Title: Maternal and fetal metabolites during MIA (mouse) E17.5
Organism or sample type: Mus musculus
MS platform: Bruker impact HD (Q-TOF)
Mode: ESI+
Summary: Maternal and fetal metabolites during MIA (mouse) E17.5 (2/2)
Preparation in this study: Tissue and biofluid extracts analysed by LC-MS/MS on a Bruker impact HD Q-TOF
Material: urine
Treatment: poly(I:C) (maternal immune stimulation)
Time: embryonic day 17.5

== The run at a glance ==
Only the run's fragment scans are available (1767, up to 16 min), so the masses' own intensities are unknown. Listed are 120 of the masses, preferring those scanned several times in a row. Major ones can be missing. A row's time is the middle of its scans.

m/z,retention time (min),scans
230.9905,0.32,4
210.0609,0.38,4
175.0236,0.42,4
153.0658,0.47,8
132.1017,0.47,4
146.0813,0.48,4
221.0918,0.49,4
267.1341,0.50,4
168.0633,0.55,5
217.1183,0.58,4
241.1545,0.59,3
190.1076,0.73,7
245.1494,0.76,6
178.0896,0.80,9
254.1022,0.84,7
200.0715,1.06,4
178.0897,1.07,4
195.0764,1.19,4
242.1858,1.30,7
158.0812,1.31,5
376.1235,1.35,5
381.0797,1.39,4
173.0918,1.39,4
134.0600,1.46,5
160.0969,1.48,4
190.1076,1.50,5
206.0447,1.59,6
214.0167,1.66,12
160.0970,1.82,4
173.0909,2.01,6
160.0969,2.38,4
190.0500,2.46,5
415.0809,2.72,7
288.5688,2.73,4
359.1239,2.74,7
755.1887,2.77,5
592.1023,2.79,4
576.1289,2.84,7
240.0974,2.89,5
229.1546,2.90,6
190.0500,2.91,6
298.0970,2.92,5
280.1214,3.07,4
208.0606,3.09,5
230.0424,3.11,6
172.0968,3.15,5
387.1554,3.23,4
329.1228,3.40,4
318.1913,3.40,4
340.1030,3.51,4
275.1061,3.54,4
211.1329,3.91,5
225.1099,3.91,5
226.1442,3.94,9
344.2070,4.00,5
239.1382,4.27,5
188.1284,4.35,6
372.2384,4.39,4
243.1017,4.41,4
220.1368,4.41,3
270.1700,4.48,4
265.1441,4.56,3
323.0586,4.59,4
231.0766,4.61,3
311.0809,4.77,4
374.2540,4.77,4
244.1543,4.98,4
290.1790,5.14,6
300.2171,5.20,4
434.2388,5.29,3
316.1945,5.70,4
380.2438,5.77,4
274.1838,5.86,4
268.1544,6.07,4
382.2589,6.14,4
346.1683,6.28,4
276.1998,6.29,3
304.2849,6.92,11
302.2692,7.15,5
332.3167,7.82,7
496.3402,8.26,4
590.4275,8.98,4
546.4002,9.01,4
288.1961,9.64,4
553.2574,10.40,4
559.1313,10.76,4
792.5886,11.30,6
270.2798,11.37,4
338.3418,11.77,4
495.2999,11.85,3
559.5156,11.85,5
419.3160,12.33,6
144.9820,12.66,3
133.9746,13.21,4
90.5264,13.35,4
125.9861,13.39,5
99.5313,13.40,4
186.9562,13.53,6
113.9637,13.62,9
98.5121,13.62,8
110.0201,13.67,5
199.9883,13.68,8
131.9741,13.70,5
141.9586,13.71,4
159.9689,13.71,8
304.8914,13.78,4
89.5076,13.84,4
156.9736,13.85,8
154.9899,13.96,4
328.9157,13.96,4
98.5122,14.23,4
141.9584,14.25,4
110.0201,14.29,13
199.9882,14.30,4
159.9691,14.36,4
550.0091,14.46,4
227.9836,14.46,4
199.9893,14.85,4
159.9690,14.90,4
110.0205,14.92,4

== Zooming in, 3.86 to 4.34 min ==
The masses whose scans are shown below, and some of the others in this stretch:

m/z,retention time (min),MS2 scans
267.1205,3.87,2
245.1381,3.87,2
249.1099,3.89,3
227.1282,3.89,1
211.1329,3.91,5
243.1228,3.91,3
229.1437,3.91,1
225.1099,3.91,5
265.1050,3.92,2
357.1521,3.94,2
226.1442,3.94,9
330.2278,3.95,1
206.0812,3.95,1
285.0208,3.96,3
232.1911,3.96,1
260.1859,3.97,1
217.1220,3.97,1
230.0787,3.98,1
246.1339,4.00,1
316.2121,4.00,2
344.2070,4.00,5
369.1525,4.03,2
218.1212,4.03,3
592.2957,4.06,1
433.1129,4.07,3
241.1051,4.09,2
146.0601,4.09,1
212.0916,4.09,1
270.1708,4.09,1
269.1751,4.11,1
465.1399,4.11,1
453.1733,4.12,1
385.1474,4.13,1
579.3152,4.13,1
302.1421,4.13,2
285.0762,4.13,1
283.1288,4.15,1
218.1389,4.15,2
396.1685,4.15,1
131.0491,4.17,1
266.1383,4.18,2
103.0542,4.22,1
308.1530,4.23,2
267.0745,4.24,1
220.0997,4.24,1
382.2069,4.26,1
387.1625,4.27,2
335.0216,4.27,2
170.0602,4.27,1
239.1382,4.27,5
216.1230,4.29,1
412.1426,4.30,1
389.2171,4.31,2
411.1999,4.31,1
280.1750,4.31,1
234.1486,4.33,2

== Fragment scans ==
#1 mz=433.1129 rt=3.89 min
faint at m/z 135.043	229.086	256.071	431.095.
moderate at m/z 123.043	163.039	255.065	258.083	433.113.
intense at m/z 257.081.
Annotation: Composition C21H21O10+; not identified further. Class: Isoflavonoids.
Annotated peaks: m/z 433.113 C21H21O10+ (precursor); m/z 257.081 C15H13O4+ loss of C6H8O6; m/z 255.065 C15H11O4+ loss of C6H10O6; m/z 163.039 C9H7O3+; m/z 123.043 C7H7O2+

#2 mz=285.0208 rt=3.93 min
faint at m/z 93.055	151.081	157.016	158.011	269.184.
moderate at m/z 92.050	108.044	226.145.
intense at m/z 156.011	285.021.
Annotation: Sulfachloropyridazine, Nc1ccc(S(=O)(=O)Nc2ccc(Cl)nn2)cc1 or a close isomer (C10H9ClN4O2S, [M+H]+). Class: Benzene and substituted derivatives.
Candidates for C10H9ClN4O2S [M+H]+, with the chance of each: Sulfachloropyridazine, Nc1ccc(S(=O)(=O)Nc2ccc(Cl)nn2)cc1 0.43; Sulfaclozine, Nc1ccc(S(=O)(=O)Nc2cncc(Cl)n2)cc1 0.04; something else 0.53
Annotated peaks: m/z 285.021 C10H10ClN4O2S+ (precursor); m/z 158.011 C5H5ClN3O+ loss of C5H5NOS; m/z 156.011 C6H6NO2S+ loss of C4H4ClN3; m/z 108.044 C6H6NO+ loss of C4H4ClN3OS; m/z 92.050 C6H6N+ loss of C4H4ClN3O2S

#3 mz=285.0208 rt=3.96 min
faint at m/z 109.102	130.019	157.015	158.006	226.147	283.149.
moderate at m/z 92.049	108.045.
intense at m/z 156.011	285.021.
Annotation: Neutral formula C10H9ClN4O2S ([M+H]+); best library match Sulfachloropyridazine, SMILES Nc1ccc(S(=O)(=O)Nc2ccc(Cl)nn2)cc1. Could also be Sulfaclozine (Nc1ccc(S(=O)(=O)Nc2cncc(Cl)n2)cc1).
Annotated peaks: m/z 285.021 C10H10ClN4O2S+ (precursor); m/z 156.011 C6H6NO2S+ loss of C4H4ClN3; m/z 108.045 C6H6NO+ loss of C4H4ClN3OS; m/z 92.049 C6H6N+ loss of C4H4ClN3O2S

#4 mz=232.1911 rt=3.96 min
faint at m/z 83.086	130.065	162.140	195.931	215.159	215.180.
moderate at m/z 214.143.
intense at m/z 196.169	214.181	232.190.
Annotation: Likely formula C12H25NO3 ([M+H]+, ion C12H26NO3+).
Annotated peaks: m/z 232.190 C12H26NO3+ (precursor); m/z 214.181 C12H24NO2+ loss of H2O; m/z 196.169 C12H22NO+ loss of 2 H2O; m/z 83.086 C6H11+ loss of C6H15NO3

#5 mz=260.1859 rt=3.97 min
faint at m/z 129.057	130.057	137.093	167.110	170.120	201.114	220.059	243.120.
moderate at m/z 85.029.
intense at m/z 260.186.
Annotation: Composition C13H26NO4+; not identified further. Class: Fatty Acyls.
Annotated peaks: m/z 260.186 C13H26NO4+ (precursor); m/z 201.114 C10H17O4+ loss of C3H9N; m/z 85.029 C4H5O2+ loss of C9H21NO2

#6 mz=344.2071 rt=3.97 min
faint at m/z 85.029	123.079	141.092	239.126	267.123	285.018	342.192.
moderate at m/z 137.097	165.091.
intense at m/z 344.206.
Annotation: Best ion formula, uncertain: C17H30NO6+.
Annotated peaks: m/z 344.206 C17H30NO6+ (precursor); m/z 267.123 C14H19O5+; m/z 165.091 C10H13O2+ loss of C7H17NO4; m/z 141.092 C8H13O2+; m/z 137.097 C9H13O+; m/z 85.029 C4H5O2+

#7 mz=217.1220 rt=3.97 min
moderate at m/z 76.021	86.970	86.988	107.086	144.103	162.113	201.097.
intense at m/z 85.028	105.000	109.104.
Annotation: Fragments with one fitting formula: 107.086 C8H11+.

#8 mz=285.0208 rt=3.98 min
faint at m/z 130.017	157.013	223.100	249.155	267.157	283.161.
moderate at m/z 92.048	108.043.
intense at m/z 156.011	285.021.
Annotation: Sulfachloropyridazine, Nc1ccc(S(=O)(=O)Nc2ccc(Cl)nn2)cc1 or a close isomer (C10H9ClN4O2S, [M+H]+). Class: Benzene and substituted derivatives.
Candidates for C10H9ClN4O2S [M+H]+, with the chance of each: Sulfachloropyridazine, Nc1ccc(S(=O)(=O)Nc2ccc(Cl)nn2)cc1 0.44; Sulfaclozine, Nc1ccc(S(=O)(=O)Nc2cncc(Cl)n2)cc1 0.04; something else 0.52
Annotated peaks: m/z 285.021 C10H10ClN4O2S+ (precursor); m/z 156.011 C6H6NO2S+ loss of C4H4ClN3; m/z 108.043 C6H6NO+ loss of C4H4ClN3OS; m/z 92.048 C6H6N+ loss of C4H4ClN3O2S

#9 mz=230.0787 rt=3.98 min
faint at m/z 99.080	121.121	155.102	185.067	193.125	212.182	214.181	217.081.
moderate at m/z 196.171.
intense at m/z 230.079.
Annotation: Best ion formula, uncertain: C11H13NNaO3+. This ion alone may not settle the call.

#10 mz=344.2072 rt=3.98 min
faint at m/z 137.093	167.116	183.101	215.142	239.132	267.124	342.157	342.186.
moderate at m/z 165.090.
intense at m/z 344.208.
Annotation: Best ion formula, uncertain: C17H30NO6+. A better scan would help confirm this.

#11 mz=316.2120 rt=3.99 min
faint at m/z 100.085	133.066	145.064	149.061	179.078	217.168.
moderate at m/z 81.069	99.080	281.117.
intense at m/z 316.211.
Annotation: Best ion formula, uncertain: C16H30NO5+. This spectrum alone may not be enough to confirm it.
Annotated peaks: m/z 316.211 C16H30NO5+ (precursor); m/z 149.061 C9H9O2+; m/z 145.064 C10H9O+; m/z 133.066 C9H9O+; m/z 99.080 C6H11O+; m/z 81.069 C6H9+

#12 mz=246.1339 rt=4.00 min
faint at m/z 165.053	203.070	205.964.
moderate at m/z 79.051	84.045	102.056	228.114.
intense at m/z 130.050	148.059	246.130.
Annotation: [M+H]+ of C11H19NO5; a weak lead is Glu-C6:0, CCCCCC(=O)NC(CCC(=O)O)C(=O)O or something close to it. Class: Carboxylic acids and derivatives.
Candidates for C11H19NO5 [M+H]+, with the chance of each: Glu-C6:0, CCCCCC(=O)NC(CCC(=O)O)C(=O)O 0.34; 2-(3-methylpentanoylamino)pentanedioic acid, CCC(C)CC(=O)NC(CCC(=O)O)C(=O)O 0.04; something else 0.62
Annotated peaks: m/z 148.059 C5H10NO4+ loss of C6H10O; m/z 130.050 C5H8NO3+ loss of C6H12O2; m/z 102.056 C4H8NO2+ loss of C7H12O3; m/z 84.045 C4H6NO+ loss of C7H14O4

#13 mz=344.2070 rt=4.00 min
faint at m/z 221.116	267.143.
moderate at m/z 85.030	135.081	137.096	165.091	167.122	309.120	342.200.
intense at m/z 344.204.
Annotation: Best ion formula, uncertain: C17H30NO6+. A better scan would help confirm this.

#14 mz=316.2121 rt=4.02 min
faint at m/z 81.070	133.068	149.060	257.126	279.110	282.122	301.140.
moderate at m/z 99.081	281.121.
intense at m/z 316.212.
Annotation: Best ion formula, uncertain: C16H30NO5+.

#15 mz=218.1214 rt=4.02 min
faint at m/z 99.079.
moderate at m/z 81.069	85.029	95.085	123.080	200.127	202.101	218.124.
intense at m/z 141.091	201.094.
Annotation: Best ion formula, uncertain: C10H20NO2S+.
Annotated peaks: m/z 201.094 C10H17O2S+ loss of NH3; m/z 141.091 C8H13O2+ loss of C2H7NS; m/z 123.080 C8H11O+; m/z 99.079 C6H11O+ loss of C4H9NOS; m/z 95.085 C7H11+ loss of C3H9NO2S; m/z 85.029 C4H5O2+ loss of C6H15NS; m/z 81.069 C6H9+ loss of C4H11NO2S

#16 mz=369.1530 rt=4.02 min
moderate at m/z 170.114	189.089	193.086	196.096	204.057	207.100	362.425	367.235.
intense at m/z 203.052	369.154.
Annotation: Best ion formula, uncertain: C16H26NaO8+.
Annotated peaks: m/z 369.154 C16H26NaO8+ (precursor); m/z 207.100 C10H16NaO3+ loss of C6H10O5; m/z 203.052 C6H12NaO6+ loss of C10H14O2; m/z 193.086 C11H13O3+; m/z 189.089 C10H14NaO2+ loss of C6H12O6

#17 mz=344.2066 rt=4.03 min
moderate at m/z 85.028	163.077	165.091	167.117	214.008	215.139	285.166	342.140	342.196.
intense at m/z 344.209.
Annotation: Best ion formula, uncertain: C17H30NO6+. A better scan would help confirm this.

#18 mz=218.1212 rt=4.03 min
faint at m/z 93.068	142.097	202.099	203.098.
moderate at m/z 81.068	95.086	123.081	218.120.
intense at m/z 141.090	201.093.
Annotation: Best ion formula, uncertain: C10H20NO2S+.
Annotated peaks: m/z 218.120 C10H20NO2S+ (precursor); m/z 201.093 C10H17O2S+ loss of NH3; m/z 141.090 C8H13O2+ loss of C2H7NS; m/z 123.081 C8H11O+; m/z 95.086 C7H11+ loss of C3H9NO2S

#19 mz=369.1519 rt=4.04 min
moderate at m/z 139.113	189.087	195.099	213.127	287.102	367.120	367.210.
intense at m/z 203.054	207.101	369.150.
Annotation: Best ion formula, uncertain: C16H26NaO8+.

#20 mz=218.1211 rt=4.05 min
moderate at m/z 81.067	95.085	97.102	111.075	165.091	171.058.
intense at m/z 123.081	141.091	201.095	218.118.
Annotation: Ranked ion formulas (unconfirmed): C10H20NO2S+ 0.85. Top candidate: [M+H]+ of C10H19NO2S. Under C10H20NO2S+: peaks explained: 201.095 C10H17O2S+, 141.091 C8H13O2+, 123.081 C8H11O+, 97.102 C7H13+, 95.085 C7H11+. Losses from the precursor: NH3 to 201.095.

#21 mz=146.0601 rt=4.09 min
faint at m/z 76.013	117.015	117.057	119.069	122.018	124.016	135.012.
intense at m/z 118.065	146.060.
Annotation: Composition C9H8NO+; not identified further.
Annotated peaks: m/z 146.060 C9H8NO+ (precursor); m/z 118.065 C8H8N+ loss of CO

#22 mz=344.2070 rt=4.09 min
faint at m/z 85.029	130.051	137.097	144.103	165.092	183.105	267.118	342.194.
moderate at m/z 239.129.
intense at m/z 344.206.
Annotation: CAR 10:2;O2, C17H29NO6, [M+H]+; acylcarnitine by its class-specific fragments.
Annotated peaks: m/z 344.206 C17H30NO6+ (precursor); m/z 239.129 C13H19O4+ loss of C4H11NO2; m/z 165.092 C10H13O2+ loss of C7H17NO4; m/z 144.103 C7H14NO2+; m/z 137.097 C9H13O+; m/z 130.051 C5H8NO3+; m/z 85.029 C4H5O2+

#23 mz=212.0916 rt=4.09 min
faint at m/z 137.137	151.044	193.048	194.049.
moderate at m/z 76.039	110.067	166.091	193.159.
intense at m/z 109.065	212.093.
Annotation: Likely formula C10H13NO4 ([M+H]+, ion C10H14NO4+). Class: Carboxylic acids and derivatives.
Annotated peaks: m/z 212.093 C10H14NO4+ (precursor); m/z 109.065 C7H9O+ loss of C3H5NO3; m/z 76.039 C2H6NO2+ loss of C8H8O2

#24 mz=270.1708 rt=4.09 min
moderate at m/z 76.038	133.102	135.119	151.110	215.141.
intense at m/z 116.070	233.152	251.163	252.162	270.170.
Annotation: Best ion formula, uncertain: C14H24NO4+.

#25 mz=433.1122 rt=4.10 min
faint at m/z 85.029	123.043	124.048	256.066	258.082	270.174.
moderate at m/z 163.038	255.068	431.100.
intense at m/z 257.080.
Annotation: Best ion formula, uncertain: C21H21O10+.
Annotated peaks: m/z 257.080 C15H13O4+ loss of C6H8O6; m/z 163.038 C9H7O3+; m/z 85.029 C4H5O2+

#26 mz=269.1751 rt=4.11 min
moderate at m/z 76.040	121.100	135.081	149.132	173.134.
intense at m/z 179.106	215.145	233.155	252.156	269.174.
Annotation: Composition C15H25O4+; not identified further.

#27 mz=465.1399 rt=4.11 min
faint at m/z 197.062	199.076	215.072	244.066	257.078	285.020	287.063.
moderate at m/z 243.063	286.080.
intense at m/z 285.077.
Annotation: Likely formula C22H24O11 ([M+H]+, ion C22H25O11+).
Annotated peaks: m/z 285.077 C16H13O5+ loss of C6H12O6; m/z 243.063 C14H11O4+; m/z 199.076 C13H11O2+

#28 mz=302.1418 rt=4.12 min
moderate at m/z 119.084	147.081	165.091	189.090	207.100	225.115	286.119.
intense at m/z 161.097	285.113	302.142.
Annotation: Likely formula C14H20O4S ([M+NH4]+, ion C14H24NO4S+). A better scan would help confirm this.
Annotated peaks: m/z 302.142 C14H24NO4S+ (precursor); m/z 285.113 C14H21O4S+ loss of NH3; m/z 225.115 C9H21O4S+ loss of C5H3N; m/z 207.100 C12H15O3+; m/z 189.090 C12H13O2+; m/z 165.091 C10H13O2+ loss of C4H11NO2S; m/z 161.097 C11H13O+; m/z 147.081 C10H11O+

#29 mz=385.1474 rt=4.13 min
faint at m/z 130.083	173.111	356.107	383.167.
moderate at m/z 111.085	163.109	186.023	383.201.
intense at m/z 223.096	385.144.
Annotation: Losses from the precursor: C6H10O5 to 223.096.

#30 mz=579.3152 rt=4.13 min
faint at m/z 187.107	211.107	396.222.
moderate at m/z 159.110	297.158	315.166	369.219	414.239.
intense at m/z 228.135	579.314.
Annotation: Best ion formula, uncertain: C27H43N6O8+.
Candidates for C27H42N6O8 [M+H]+, with the chance of each: CCC(N)C(=O)NC(C(=O)NC(CC(C)C)C(=O)NC(CC(N)=O)C(=O)NC(Cc1ccccc1)C(=O)O)C(C)O 0.15; CCC(N)C(=O)NC(C(=O)NC(CCC(N)=O)C(=O)NC(C(=O)NC(Cc1ccccc1)C(=O)O)C(C)C)C(C)O (in silico) 0.03; CC(O)C(=O)NC(CCCCNC(=O)CNC(=O)CN)C(=O)NC(C(=O)NC(Cc1ccccc1)C(=O)O)C(C)C (in silico) 0.03; something else 0.79
Annotated peaks: m/z 579.314 C27H43N6O8+ (precursor); m/z 414.239 C23H32N3O4+ loss of C4H11N3O4; m/z 396.222 C18H30N5O5+ loss of C9H13NO3; m/z 369.219 C22H29N2O3+; m/z 315.166 C13H23N4O5+; m/z 228.135 C10H18N3O3+; m/z 211.107 C10H15N2O3+; m/z 187.107 C8H15N2O3+

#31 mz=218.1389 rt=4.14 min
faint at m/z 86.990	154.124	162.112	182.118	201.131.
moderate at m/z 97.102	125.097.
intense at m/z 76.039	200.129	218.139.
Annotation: Composition C10H20NO4+; not identified further. Class: Carboxylic acids and derivatives.
Annotated peaks: m/z 218.139 C10H20NO4+ (precursor); m/z 200.129 C10H18NO3+ loss of H2O; m/z 154.124 C9H16NO+ loss of CH2O2 + H2O; m/z 125.097 C8H13O+ loss of C2H7NO3; m/z 97.102 C7H13+ loss of C3H7NO4; m/z 76.039 C2H6NO2+ loss of C8H14O2

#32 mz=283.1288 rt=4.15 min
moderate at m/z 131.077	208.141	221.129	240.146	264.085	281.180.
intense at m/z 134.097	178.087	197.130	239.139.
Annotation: Best ion formula, uncertain: C13H19N2O5+.
Annotated peaks: m/z 239.139 C12H19N2O3+ loss of CO2; m/z 221.129 C12H17N2O2+ loss of CH2O3; m/z 178.087 C10H12NO2+ loss of C3H7NO3; m/z 134.097 C9H12N+ loss of C4H7NO5

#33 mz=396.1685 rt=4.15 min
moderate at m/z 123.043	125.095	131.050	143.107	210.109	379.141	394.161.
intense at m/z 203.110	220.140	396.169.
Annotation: Losses from the precursor: NH3 to 379.141.

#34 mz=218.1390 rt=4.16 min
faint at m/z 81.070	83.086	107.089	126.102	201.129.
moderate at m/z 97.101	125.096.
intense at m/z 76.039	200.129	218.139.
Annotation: Composition C10H20NO4+; not identified further. Class: Carboxylic acids and derivatives.
Annotated peaks: m/z 218.139 C10H20NO4+ (precursor); m/z 200.129 C10H18NO3+ loss of H2O; m/z 125.096 C8H13O+ loss of C2H7NO3; m/z 97.101 C7H13+ loss of C3H7NO4; m/z 76.039 C2H6NO2+ loss of C8H14O2

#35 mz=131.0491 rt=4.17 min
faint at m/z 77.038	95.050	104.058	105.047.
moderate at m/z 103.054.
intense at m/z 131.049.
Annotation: Composition C9H7O+; not identified further.
Candidates for C9H8O2 [M+H-H2O]+, with the chance of each: Cinnamic acid, O=C(O)C=Cc1ccccc1 0.20; something else 0.80
Annotated peaks: m/z 131.049 C9H7O+ (precursor); m/z 103.054 C8H7+ loss of CO; m/z 77.038 C6H5+ loss of C3H2O

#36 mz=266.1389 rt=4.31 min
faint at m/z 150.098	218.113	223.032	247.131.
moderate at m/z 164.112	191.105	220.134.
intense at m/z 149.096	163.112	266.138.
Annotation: Composition C14H20NO4+; not identified further.
Annotated peaks: m/z 266.138 C14H20NO4+ (precursor); m/z 220.134 C13H18NO2+ loss of CH2O2; m/z 163.112 C11H15O+ loss of C3H5NO3; m/z 149.096 C10H13O+ loss of C4H7NO3

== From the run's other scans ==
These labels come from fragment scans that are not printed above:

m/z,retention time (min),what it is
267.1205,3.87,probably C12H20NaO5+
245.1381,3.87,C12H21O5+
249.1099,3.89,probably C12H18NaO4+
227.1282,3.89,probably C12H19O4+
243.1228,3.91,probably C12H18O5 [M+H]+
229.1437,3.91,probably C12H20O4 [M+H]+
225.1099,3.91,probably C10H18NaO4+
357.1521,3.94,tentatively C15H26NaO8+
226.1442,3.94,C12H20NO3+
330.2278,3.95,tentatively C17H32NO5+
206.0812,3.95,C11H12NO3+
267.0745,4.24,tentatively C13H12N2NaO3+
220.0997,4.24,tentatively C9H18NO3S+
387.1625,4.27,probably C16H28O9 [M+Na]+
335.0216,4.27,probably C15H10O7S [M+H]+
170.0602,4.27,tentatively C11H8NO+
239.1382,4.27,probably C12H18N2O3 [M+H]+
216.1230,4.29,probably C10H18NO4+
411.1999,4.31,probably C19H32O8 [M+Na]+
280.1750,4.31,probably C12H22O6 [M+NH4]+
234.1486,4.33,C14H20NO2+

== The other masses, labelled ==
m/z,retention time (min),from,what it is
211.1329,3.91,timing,probably [M+H-H2O]+ of the molecule that gives 229.1437 (C12H20O4)
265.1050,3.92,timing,probably [M+Na]+ of the molecule that gives 243.1228 (C12H18O5)
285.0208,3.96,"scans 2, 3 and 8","Sulfachloropyridazine or an isomer, C10H9ClN4O2S [M+H]+, often an added standard"
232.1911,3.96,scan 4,probably C12H25NO3 [M+H]+
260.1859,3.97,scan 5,C13H26NO4+
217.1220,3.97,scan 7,unlabelled
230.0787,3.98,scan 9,tentatively C11H13NNaO3+
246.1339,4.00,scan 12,"tentatively Glu-C6:0 or an isomer, C11H19NO5 [M+H]+"
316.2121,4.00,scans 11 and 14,tentatively C16H30NO5+
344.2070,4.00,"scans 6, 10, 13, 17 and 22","CAR 10:2;O2, C17H29NO6 [M+H]+"
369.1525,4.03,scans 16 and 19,tentatively C16H26NaO8+
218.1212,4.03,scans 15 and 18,tentatively C10H20NO2S+
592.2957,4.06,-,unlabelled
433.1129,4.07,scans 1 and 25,C21H21O10+
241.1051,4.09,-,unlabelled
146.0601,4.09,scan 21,C9H8NO+
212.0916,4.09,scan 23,probably C10H13NO4 [M+H]+
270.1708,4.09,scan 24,tentatively C14H24NO4+
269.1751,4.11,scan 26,probably C15H25O4+
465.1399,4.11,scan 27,probably C22H24O11 [M+H]+
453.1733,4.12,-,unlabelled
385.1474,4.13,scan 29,unlabelled
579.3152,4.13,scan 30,tentatively C27H43N6O8+
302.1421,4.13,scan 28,probably C14H20O4S [M+NH4]+
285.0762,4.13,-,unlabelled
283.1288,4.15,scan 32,tentatively C13H19N2O5+
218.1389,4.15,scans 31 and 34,C10H20NO4+
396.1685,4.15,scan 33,unlabelled
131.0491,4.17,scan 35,C9H7O+
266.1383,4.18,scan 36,C14H20NO4+
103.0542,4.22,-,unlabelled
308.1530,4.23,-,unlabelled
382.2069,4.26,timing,probably [M+NH4]+ of the molecule that gives 387.1625 (C16H28O9)
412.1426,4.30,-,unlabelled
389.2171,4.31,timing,probably [M+H]+ of the molecule that gives 411.1999 (C19H32O8)

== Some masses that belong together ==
- At 3.91 min, 2 masses probably come from one molecule, C12H18O5: 243.1228 [M+H]+ and 265.1050 [M+Na]+.
- At 3.91 min, 2 masses probably come from one molecule, C12H20O4: 229.1437 [M+H]+ and 211.1329 [M+H-H2O]+.
- At 4.27 min, 2 masses probably come from one molecule, C16H28O9: 387.1625 [M+Na]+ and 382.2069 [M+NH4]+.
- At 4.31 min, 2 masses probably come from one molecule, C19H32O8: 411.1999 [M+Na]+ and 389.2171 [M+H]+.